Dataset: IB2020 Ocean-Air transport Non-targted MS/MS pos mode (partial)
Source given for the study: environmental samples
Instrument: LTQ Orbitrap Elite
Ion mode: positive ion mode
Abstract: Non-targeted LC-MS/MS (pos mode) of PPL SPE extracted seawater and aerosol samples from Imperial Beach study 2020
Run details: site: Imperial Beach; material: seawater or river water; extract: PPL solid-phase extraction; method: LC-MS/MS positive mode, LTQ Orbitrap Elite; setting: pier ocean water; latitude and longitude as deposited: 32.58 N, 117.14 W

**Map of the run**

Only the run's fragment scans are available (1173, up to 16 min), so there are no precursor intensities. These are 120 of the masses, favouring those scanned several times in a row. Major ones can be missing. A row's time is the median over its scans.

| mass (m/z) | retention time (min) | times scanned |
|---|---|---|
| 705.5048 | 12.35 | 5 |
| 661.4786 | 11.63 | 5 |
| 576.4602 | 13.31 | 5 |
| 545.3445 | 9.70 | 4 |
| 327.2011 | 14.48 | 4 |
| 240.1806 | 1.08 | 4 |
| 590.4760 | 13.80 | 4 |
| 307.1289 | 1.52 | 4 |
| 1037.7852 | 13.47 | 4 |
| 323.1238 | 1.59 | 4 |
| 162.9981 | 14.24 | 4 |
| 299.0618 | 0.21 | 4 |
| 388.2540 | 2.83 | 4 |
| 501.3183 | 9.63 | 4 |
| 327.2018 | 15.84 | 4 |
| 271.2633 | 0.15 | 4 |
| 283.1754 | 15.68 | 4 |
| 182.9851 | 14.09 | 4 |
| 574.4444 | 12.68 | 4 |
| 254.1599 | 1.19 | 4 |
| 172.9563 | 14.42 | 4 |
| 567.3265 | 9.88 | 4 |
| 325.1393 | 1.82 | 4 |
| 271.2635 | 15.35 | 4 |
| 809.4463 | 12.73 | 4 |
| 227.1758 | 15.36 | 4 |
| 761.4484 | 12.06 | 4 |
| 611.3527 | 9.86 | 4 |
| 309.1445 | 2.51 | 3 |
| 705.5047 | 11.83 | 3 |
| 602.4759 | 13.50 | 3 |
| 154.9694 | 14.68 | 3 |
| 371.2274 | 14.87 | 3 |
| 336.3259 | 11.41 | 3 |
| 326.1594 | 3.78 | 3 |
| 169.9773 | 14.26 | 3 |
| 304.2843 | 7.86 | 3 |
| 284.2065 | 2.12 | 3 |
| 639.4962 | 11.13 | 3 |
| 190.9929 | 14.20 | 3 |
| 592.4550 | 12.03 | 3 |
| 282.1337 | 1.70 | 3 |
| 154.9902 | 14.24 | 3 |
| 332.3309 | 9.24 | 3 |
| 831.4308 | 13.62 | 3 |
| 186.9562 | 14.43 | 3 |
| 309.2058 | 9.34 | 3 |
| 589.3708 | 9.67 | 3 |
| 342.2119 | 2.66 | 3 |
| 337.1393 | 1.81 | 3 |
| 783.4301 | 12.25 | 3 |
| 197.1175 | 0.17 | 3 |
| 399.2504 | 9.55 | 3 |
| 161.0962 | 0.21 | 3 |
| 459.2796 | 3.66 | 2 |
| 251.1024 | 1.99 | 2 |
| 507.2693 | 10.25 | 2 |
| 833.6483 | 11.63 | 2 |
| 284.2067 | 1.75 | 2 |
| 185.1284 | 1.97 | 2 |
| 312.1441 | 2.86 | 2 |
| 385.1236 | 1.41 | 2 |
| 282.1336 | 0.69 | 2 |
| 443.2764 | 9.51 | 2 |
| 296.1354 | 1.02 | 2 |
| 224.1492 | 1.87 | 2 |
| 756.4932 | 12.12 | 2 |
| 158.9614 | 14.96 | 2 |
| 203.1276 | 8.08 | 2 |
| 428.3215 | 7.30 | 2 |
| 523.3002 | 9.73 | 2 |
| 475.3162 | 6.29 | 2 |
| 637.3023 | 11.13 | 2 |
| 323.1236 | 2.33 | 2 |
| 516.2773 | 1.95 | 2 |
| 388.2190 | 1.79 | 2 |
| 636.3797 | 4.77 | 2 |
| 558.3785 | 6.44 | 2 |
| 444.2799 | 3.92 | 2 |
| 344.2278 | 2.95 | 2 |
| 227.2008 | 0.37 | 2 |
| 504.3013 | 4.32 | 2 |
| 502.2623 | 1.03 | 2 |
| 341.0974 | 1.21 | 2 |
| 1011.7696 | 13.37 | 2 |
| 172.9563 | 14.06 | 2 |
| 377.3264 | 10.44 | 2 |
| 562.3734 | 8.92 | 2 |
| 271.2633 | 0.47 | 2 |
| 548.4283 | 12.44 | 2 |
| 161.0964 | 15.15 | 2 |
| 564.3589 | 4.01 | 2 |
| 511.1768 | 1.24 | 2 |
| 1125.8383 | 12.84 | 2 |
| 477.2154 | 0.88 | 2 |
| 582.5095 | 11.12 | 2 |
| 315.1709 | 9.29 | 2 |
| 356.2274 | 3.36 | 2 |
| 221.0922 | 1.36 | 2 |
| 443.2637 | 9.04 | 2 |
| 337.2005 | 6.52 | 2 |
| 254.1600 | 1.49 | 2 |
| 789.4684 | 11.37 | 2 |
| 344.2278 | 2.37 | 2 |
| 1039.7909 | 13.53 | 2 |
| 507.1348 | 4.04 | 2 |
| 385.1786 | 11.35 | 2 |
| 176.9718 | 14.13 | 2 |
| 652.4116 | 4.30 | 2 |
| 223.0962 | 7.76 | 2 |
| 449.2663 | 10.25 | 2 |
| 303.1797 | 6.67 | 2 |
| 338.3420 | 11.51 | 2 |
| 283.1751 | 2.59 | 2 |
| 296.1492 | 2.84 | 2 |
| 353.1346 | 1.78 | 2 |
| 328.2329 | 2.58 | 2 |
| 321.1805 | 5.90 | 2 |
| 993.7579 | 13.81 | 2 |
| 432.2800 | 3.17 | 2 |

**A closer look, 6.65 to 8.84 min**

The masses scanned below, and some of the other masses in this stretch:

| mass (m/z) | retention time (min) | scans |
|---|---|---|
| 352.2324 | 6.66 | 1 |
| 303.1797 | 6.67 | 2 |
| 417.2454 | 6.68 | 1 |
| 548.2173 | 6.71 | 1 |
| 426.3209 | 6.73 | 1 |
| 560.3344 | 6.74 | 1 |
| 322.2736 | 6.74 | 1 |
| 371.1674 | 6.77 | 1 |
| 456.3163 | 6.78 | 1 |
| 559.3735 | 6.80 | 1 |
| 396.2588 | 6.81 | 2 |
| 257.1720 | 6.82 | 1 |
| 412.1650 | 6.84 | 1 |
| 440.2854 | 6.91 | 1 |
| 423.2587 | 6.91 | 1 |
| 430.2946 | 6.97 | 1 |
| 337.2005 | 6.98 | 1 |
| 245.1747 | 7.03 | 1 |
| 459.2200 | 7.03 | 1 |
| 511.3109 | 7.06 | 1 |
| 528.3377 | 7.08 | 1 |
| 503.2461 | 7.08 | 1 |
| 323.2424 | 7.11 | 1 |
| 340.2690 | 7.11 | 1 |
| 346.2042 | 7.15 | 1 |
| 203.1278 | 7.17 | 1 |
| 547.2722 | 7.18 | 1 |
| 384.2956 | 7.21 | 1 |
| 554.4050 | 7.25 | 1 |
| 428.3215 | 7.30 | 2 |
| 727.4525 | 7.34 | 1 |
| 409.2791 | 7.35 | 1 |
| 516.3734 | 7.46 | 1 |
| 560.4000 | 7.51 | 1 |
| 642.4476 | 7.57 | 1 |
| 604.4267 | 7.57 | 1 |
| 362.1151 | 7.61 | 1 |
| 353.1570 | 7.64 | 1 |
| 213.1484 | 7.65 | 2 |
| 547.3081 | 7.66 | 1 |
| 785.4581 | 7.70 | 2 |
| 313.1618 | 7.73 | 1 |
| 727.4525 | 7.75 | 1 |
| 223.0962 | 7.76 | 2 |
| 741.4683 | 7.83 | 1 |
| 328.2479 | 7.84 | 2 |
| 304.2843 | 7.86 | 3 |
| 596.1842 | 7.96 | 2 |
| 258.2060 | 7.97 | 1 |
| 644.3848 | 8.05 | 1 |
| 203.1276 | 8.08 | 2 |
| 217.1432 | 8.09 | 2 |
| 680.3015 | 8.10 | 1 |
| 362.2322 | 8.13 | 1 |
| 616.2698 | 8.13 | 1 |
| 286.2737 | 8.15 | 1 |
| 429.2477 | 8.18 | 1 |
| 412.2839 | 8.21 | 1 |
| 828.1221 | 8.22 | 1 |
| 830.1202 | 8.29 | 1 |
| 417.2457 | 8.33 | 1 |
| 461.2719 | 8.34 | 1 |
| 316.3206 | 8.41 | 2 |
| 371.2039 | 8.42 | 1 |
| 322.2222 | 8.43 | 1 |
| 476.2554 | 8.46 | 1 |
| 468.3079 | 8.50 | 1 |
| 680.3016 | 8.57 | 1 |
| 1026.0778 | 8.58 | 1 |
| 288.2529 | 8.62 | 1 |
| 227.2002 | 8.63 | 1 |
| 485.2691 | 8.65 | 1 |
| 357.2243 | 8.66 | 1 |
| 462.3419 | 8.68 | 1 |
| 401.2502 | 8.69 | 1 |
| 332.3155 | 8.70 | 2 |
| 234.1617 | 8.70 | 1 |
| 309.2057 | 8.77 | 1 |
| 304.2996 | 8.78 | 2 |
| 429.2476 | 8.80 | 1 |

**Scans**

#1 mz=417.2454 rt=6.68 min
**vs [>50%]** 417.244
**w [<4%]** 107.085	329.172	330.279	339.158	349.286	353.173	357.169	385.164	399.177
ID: Tentative composition C19H38NaO8+. A better scan would help confirm this.

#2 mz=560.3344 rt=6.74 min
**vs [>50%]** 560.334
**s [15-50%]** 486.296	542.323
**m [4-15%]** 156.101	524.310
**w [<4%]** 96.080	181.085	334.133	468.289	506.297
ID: Precursor loses H2O to 542.323. Formula candidates: C33H47NNaO5+, score 0.54. Top candidate: [M+Na]+ of C33H47NO5. Under C33H47NNaO5+: peaks explained: 542.323 C33H45NNaO4+, 486.296 C30H41NNaO3+, 468.289 C32H38NO2+, 181.085 C10H13O3+, 156.101 C8H14NO2+, 96.080 C6H10N+. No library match.

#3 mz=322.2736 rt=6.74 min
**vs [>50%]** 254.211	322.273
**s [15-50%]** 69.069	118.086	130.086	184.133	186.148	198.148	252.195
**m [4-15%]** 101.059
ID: C20H36NO2+; most likely C20H35NO2 as [M+H]+. No structure assigned.
Fragment ions: 322.273 precursor; 254.211 C15H28NO2+ (C5H8 lost); 252.195 C15H26NO2+ (C5H10 lost); 198.148 C11H20NO2+; 186.148 C10H20NO2+; 184.133 C10H18NO2+; 130.086 C6H12NO2+; 118.086 C5H12NO2+; 101.059 C5H9O2+; 69.069 C5H9+

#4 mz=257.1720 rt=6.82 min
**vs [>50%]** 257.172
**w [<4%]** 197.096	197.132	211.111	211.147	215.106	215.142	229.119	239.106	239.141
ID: Ion formula C12H26NaO4+; adduct and structure open. This ion alone may not settle the call.

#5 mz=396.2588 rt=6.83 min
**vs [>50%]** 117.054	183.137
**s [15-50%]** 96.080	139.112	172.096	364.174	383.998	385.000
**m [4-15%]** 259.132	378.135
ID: Ion formula C18H38NO8+; adduct and structure open. A better scan would help confirm this.
Fragment ions: 183.137 C11H19O2+; 172.096 C8H14NO3+; 139.112 C9H15O+; 117.054 C5H9O3+

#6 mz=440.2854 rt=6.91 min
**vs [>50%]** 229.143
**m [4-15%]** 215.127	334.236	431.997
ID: Formula candidates: C20H42NO9+, score 0.17. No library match.

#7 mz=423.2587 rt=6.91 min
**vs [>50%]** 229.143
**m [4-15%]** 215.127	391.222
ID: Tentatively O=C(O)CCCCCCCCC(=O)OCCOCCOCCOCCOCCO or a related isomer (C20H38O9, [M+H]+).
Fragment ions: 229.143 C12H21O4+; 215.127 C11H19O4+
Candidates for C20H38O9 [M+H]+, with the chance of each: O=C(O)CCCCCCCCC(=O)OCCOCCOCCOCCOCCO (36%); other (64%)

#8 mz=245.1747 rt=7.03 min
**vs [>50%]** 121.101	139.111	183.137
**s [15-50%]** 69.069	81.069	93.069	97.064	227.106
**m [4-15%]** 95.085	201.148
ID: Formula candidates: C13H25O4+, score 0.67. Top candidate: [M+H]+ of C13H24O4. Under C13H25O4+: fragments: 201.148 C11H21O3+, 183.137 C11H19O2+, 139.111 C9H15O+, 121.101 C9H13+, 97.064 C6H9O+, 95.085 C7H11+, 93.069 C7H9+, 81.069 C6H9+, 69.069 C5H9+. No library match. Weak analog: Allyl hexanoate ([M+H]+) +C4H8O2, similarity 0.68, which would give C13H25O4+.

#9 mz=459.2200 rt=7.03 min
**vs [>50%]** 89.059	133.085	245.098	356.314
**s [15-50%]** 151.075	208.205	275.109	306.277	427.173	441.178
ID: Small ions: 151.075 C9H11O2+, 133.085 C6H13O3+, 89.059 C4H9O2+. No confident formula. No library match.

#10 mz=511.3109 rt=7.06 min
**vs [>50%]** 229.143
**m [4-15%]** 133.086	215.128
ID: Tentative composition C24H47O11+. This ion alone may not settle the call.
Fragment ions: 229.143 C12H21O4+; 133.086 C6H13O3+

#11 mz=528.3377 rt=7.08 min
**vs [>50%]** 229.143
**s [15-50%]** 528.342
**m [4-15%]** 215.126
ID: Tentative composition C24H50NO11+. This ion alone may not settle the call.
Fragment ions: 528.342 precursor; 229.143 C12H21O4+; 215.126 C11H19O4+

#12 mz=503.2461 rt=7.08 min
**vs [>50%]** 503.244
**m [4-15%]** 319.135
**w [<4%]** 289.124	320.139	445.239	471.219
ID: Tentative composition C22H40NaO11+. Class: Carboxylic acids and derivatives.
Fragment ions: 503.244 precursor; 471.219 C21H36NaO10+ (CH4O lost); 445.239 C20H38NaO9+ (C2H2O2 lost); 319.135 C12H24NaO8+; 289.124 C11H22NaO7+

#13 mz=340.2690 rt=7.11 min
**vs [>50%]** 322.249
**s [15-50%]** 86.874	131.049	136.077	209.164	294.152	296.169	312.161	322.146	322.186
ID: Ion formula C16H38NO6+; adduct and structure open. A better scan would help confirm this.

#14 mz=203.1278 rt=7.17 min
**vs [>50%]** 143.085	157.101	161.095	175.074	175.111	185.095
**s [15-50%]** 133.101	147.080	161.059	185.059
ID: Tentative composition C10H19O4+. The call may need more than this one scan.

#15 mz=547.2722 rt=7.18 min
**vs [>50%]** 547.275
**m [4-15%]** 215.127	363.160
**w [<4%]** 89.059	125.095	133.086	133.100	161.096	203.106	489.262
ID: Small ions: 133.100 C10H13+, 133.086 C6H13O3+, 125.095 C8H13O+, 89.059 C4H9O2+. No confident formula. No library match.

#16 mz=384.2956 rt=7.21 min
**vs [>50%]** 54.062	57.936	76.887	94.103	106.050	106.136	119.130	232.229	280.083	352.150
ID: Ion formula C18H42NO7+; adduct and structure open. A better scan would help confirm this.

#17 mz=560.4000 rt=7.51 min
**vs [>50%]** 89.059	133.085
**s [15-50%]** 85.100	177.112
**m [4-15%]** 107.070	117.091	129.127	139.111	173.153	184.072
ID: [M+NH4]+ of C26H54O11; best candidate, uncertain: CCCCCCOCCOCCOCCOCCOCCOCCOCCOCCOCCOCCO. Class: Organooxygen compounds.
Fragment ions: 177.112 C8H17O4+; 173.153 C10H21O2+; 139.111 C9H15O+; 133.085 C6H13O3+; 129.127 C8H17O+; 117.091 C6H13O2+; 107.070 C4H11O3+; 89.059 C4H9O2+; 85.100 C6H13+
Candidates for C26H54O11 [M+NH4]+, with the chance of each: CCCCCCOCCOCCOCCOCCOCCOCCOCCOCCOCCOCCO (51%); CCC(C)CCOCCOCCOCCOCCOCCOCCOCCOCCOCCOCCO (in silico) (3%); other (46%)

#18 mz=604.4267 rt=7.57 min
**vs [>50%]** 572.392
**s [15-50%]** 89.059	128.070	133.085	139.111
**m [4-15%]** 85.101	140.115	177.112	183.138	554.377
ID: Ion formula C28H62NO12+; adduct and structure open. Class: Organooxygen compounds. A better scan would help confirm this.
Fragment ions: 183.138 C11H19O2+; 177.112 C8H17O4+; 139.111 C9H15O+; 133.085 C6H13O3+; 89.059 C4H9O2+; 85.101 C6H13+

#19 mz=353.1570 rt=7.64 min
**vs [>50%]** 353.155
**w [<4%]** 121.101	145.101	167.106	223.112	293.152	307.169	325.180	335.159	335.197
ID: Tentative composition C16H26NaO7+. This ion alone may not settle the call.

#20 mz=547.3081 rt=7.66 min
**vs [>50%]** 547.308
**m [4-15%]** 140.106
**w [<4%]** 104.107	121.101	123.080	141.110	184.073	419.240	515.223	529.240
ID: Tentative composition C25H48NaO11+. This ion alone may not settle the call.

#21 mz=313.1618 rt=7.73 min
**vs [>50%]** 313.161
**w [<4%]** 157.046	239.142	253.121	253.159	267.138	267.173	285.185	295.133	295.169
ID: No confident formula. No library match.

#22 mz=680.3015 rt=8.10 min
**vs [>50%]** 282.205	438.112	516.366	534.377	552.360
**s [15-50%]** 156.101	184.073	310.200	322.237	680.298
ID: Small ions: 156.101 C8H14NO2+. No confident formula. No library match.

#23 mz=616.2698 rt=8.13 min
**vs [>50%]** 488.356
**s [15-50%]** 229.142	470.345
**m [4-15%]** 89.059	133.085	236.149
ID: Small ions: 133.085 C6H13O3+, 89.059 C4H9O2+. No confident formula. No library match.

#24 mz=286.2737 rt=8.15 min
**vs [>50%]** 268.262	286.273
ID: Tentatively the lipid SPB 17:1;O2 (C17H35NO2, [M+H]+).
Fragment ions: 286.273 precursor; 268.262 C17H34NO+ (H2O lost)

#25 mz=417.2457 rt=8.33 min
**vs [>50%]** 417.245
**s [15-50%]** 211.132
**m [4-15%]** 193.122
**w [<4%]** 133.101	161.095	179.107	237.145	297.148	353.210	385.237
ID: Small ions: 133.101 C10H13+. Formula candidates: C25H37O3S+, score 0.10. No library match.

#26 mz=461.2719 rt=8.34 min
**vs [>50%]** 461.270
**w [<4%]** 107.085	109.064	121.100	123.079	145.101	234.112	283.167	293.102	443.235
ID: Ion formula C21H42NaO9+; adduct and structure open. Class: Carboxylic acids and derivatives. This ion alone may not settle the call.
Fragment ions: 461.270 precursor; 145.101 C11H13+; 123.079 C8H11O+; 121.100 C9H13+; 109.064 C7H9O+; 107.085 C8H11+

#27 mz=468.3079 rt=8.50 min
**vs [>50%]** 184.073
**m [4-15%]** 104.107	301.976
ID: LPC 14:0, C22H46NO7P, [M+H]+; lysophosphatidylcholine by its class-specific fragments.
Fragment ions: 184.073 C5H15NO4P+; 104.107 C5H14NO+

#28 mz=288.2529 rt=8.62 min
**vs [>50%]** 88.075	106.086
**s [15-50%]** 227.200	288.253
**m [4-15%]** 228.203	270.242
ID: C16H33NO3, seen as [M+H]+. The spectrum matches Lauryl diethanolamide, CCCCCCCCCCCC(=O)N(CCO)CCO (MSI level 2). The spectrum does not place double bonds or branches.
Fragment ions: 288.253 precursor; 270.242 C16H32NO2+ (H2O lost); 227.200 C14H27O2+ (C2H7NO lost); 106.086 C4H12NO2+; 88.075 C4H10NO+

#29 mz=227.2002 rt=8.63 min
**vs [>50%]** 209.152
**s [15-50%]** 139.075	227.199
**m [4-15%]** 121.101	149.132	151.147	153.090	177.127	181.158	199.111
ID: C14H27O2+; most likely C14H26O2 as [M+H]+. No structure assigned.

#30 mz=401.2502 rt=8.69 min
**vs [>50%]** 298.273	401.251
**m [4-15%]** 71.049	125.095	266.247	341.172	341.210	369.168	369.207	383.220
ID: Small ions: 125.095 C8H13O+, 71.049 C4H7O+. No confident formula. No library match.

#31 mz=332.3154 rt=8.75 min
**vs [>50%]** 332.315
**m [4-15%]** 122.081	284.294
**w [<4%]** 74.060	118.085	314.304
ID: C19H42NO3+; most likely C19H41NO3 as [M+H]+. No structure assigned.
Fragment ions: 332.315 precursor; 314.304 C19H40NO2+ (H2O lost); 284.294 C18H38NO+ (CH4O2 lost); 122.081 C4H12NO3+; 118.085 C5H12NO2+; 74.060 C3H8NO+
Candidates for C19H41NO3 [M+H]+, with the chance of each: CCCCCCCCCCCCCCC[N+]([O-])(CCO)CCO (in silico) (20%); other (80%)

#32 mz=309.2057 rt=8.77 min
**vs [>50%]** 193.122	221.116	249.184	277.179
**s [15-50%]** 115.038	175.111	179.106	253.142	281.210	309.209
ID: Ion formula C18H29O4+; adduct and structure open.
Fragment ions: 281.210 C17H29O3+ (CO lost); 277.179 C17H25O3+ (CH4O lost); 253.142 C14H21O4+ (C4H8 lost); 249.184 C16H25O2+ (C2H4O2 lost); 221.116 C13H17O3+ (C5H12O lost); 193.122 C12H17O2+; 179.106 C11H15O2+; 175.111 C12H15O+; 115.038 C5H7O3+

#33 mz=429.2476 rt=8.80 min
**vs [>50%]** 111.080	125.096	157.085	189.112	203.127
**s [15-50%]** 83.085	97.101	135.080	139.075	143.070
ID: Formula candidates: C22H37O8+, score 0.81. Under C22H37O8+: assigned ions: 203.127 C10H19O4+, 189.112 C9H17O4+, 157.085 C8H13O3+, 143.070 C7H11O3+, 139.075 C8H11O2+, 135.080 C9H11O+, 125.096 C8H13O+, 111.080 C7H11O+, 97.101 C7H13+, 83.085 C6H11+. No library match.

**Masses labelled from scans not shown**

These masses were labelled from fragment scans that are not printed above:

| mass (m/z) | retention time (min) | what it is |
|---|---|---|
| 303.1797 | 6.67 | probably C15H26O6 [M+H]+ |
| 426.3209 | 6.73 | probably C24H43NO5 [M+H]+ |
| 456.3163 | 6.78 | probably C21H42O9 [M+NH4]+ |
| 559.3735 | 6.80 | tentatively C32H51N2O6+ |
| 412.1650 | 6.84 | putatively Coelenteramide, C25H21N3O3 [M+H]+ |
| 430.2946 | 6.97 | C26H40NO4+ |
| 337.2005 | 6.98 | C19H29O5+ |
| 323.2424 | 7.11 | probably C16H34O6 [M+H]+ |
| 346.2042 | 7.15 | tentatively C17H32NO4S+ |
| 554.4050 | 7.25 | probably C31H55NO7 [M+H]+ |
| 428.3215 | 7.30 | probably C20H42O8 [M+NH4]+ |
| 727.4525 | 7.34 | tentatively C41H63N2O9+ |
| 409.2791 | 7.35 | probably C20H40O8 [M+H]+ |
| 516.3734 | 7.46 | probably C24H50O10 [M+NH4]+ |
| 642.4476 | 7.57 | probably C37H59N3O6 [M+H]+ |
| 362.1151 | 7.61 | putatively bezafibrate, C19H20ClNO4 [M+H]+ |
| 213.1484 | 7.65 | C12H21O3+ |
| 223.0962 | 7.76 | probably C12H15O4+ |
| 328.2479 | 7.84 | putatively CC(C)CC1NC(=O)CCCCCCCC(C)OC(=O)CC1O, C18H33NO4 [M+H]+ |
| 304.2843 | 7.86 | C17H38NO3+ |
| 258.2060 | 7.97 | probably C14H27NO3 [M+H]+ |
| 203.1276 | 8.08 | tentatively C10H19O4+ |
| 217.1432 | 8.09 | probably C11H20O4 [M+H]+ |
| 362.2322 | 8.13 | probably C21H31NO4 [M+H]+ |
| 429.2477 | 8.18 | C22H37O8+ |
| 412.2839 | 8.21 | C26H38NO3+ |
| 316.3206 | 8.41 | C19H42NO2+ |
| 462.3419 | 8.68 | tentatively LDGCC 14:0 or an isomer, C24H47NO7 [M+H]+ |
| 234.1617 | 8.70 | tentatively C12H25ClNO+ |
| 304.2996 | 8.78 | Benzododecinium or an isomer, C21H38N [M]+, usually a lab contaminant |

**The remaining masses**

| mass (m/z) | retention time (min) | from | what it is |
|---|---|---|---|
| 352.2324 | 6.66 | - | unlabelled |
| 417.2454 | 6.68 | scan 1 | tentatively C19H38NaO8+ |
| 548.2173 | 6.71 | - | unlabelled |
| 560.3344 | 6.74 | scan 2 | unlabelled |
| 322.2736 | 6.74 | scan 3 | probably C20H35NO2 [M+H]+ |
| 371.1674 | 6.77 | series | likely a PEG-type polymer or detergent, one of a series 44.026 Da apart in neutral mass |
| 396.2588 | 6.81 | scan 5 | probably C18H38NO8+ |
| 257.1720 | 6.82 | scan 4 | probably C12H26NaO4+ |
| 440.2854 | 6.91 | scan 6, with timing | probably [M+NH4]+ of the molecule that gives 423.2587 (tentatively O=C(O)CCCCCCCCC(=O)OCCOCCOCCOCCOCCO or an isomer), usually a lab contaminant |
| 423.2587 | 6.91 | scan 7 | tentatively O=C(O)CCCCCCCCC(=O)OCCOCCOCCOCCOCCO or an isomer, C20H38O9 [M+H]+, usually a lab contaminant |
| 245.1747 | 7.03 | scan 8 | unlabelled |
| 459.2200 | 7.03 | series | likely a PEG-type polymer or detergent, one of a series 44.026 Da apart in neutral mass |
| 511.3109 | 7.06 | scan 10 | tentatively C24H47O11+ |
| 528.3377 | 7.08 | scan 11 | tentatively C24H50NO11+ |
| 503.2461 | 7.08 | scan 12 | tentatively C22H40NaO11+, in a PEG-type series, so probably a contaminant |
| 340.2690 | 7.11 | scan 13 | probably C16H38NO6+ |
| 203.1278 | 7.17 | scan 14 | tentatively C10H19O4+ |
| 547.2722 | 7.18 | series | likely a PEG-type polymer or detergent, one of a series 44.026 Da apart in neutral mass |
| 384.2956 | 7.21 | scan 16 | probably C18H42NO7+ |
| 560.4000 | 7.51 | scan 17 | tentatively CCCCCCOCCOCCOCCOCCOCCOCCOCCOCCOCCOCCO, C26H54O11 [M+NH4]+, usually a lab contaminant |
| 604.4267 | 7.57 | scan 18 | probably C28H62NO12+ |
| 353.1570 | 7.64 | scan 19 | tentatively C16H26NaO7+ |
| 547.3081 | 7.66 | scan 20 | tentatively C25H48NaO11+ |
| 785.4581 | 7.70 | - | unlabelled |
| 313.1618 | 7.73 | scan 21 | unlabelled |
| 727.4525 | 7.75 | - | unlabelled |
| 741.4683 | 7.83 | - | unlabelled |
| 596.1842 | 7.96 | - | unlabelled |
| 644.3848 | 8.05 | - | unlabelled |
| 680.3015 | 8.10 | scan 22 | unlabelled |
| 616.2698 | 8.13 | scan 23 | unlabelled |
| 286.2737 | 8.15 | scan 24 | tentatively SPB 17:1;O2, C17H35NO2 [M+H]+ |
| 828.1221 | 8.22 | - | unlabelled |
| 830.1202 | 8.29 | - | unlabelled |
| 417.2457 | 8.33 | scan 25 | unlabelled |
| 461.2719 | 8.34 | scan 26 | probably C21H42NaO9+ |
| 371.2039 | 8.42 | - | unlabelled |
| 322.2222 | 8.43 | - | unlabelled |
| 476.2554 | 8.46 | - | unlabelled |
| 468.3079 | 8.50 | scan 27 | LPC 14:0, C22H46NO7P [M+H]+ |
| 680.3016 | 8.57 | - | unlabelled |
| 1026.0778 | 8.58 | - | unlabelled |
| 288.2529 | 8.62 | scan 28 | putatively Lauryl diethanolamide or an isomer, C16H33NO3 [M+H]+, usually a lab contaminant |
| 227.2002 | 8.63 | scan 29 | probably C14H26O2 [M+H]+ |
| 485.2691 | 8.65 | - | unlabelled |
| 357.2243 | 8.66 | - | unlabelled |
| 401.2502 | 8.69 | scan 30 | unlabelled |
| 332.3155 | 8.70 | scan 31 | probably C19H41NO3 [M+H]+ |
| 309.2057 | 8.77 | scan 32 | C18H29O4+ |
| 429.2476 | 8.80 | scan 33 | unlabelled |

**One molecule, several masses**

- At 6.91 min, 2 masses probably come from one molecule, tentatively O=C(O)CCCCCCCCC(=O)OCCOCCOCCOCCOCCO or an isomer (C20H38O9), usually a lab contaminant: 423.2587 [M+H]+ and 440.2854 [M+NH4]+.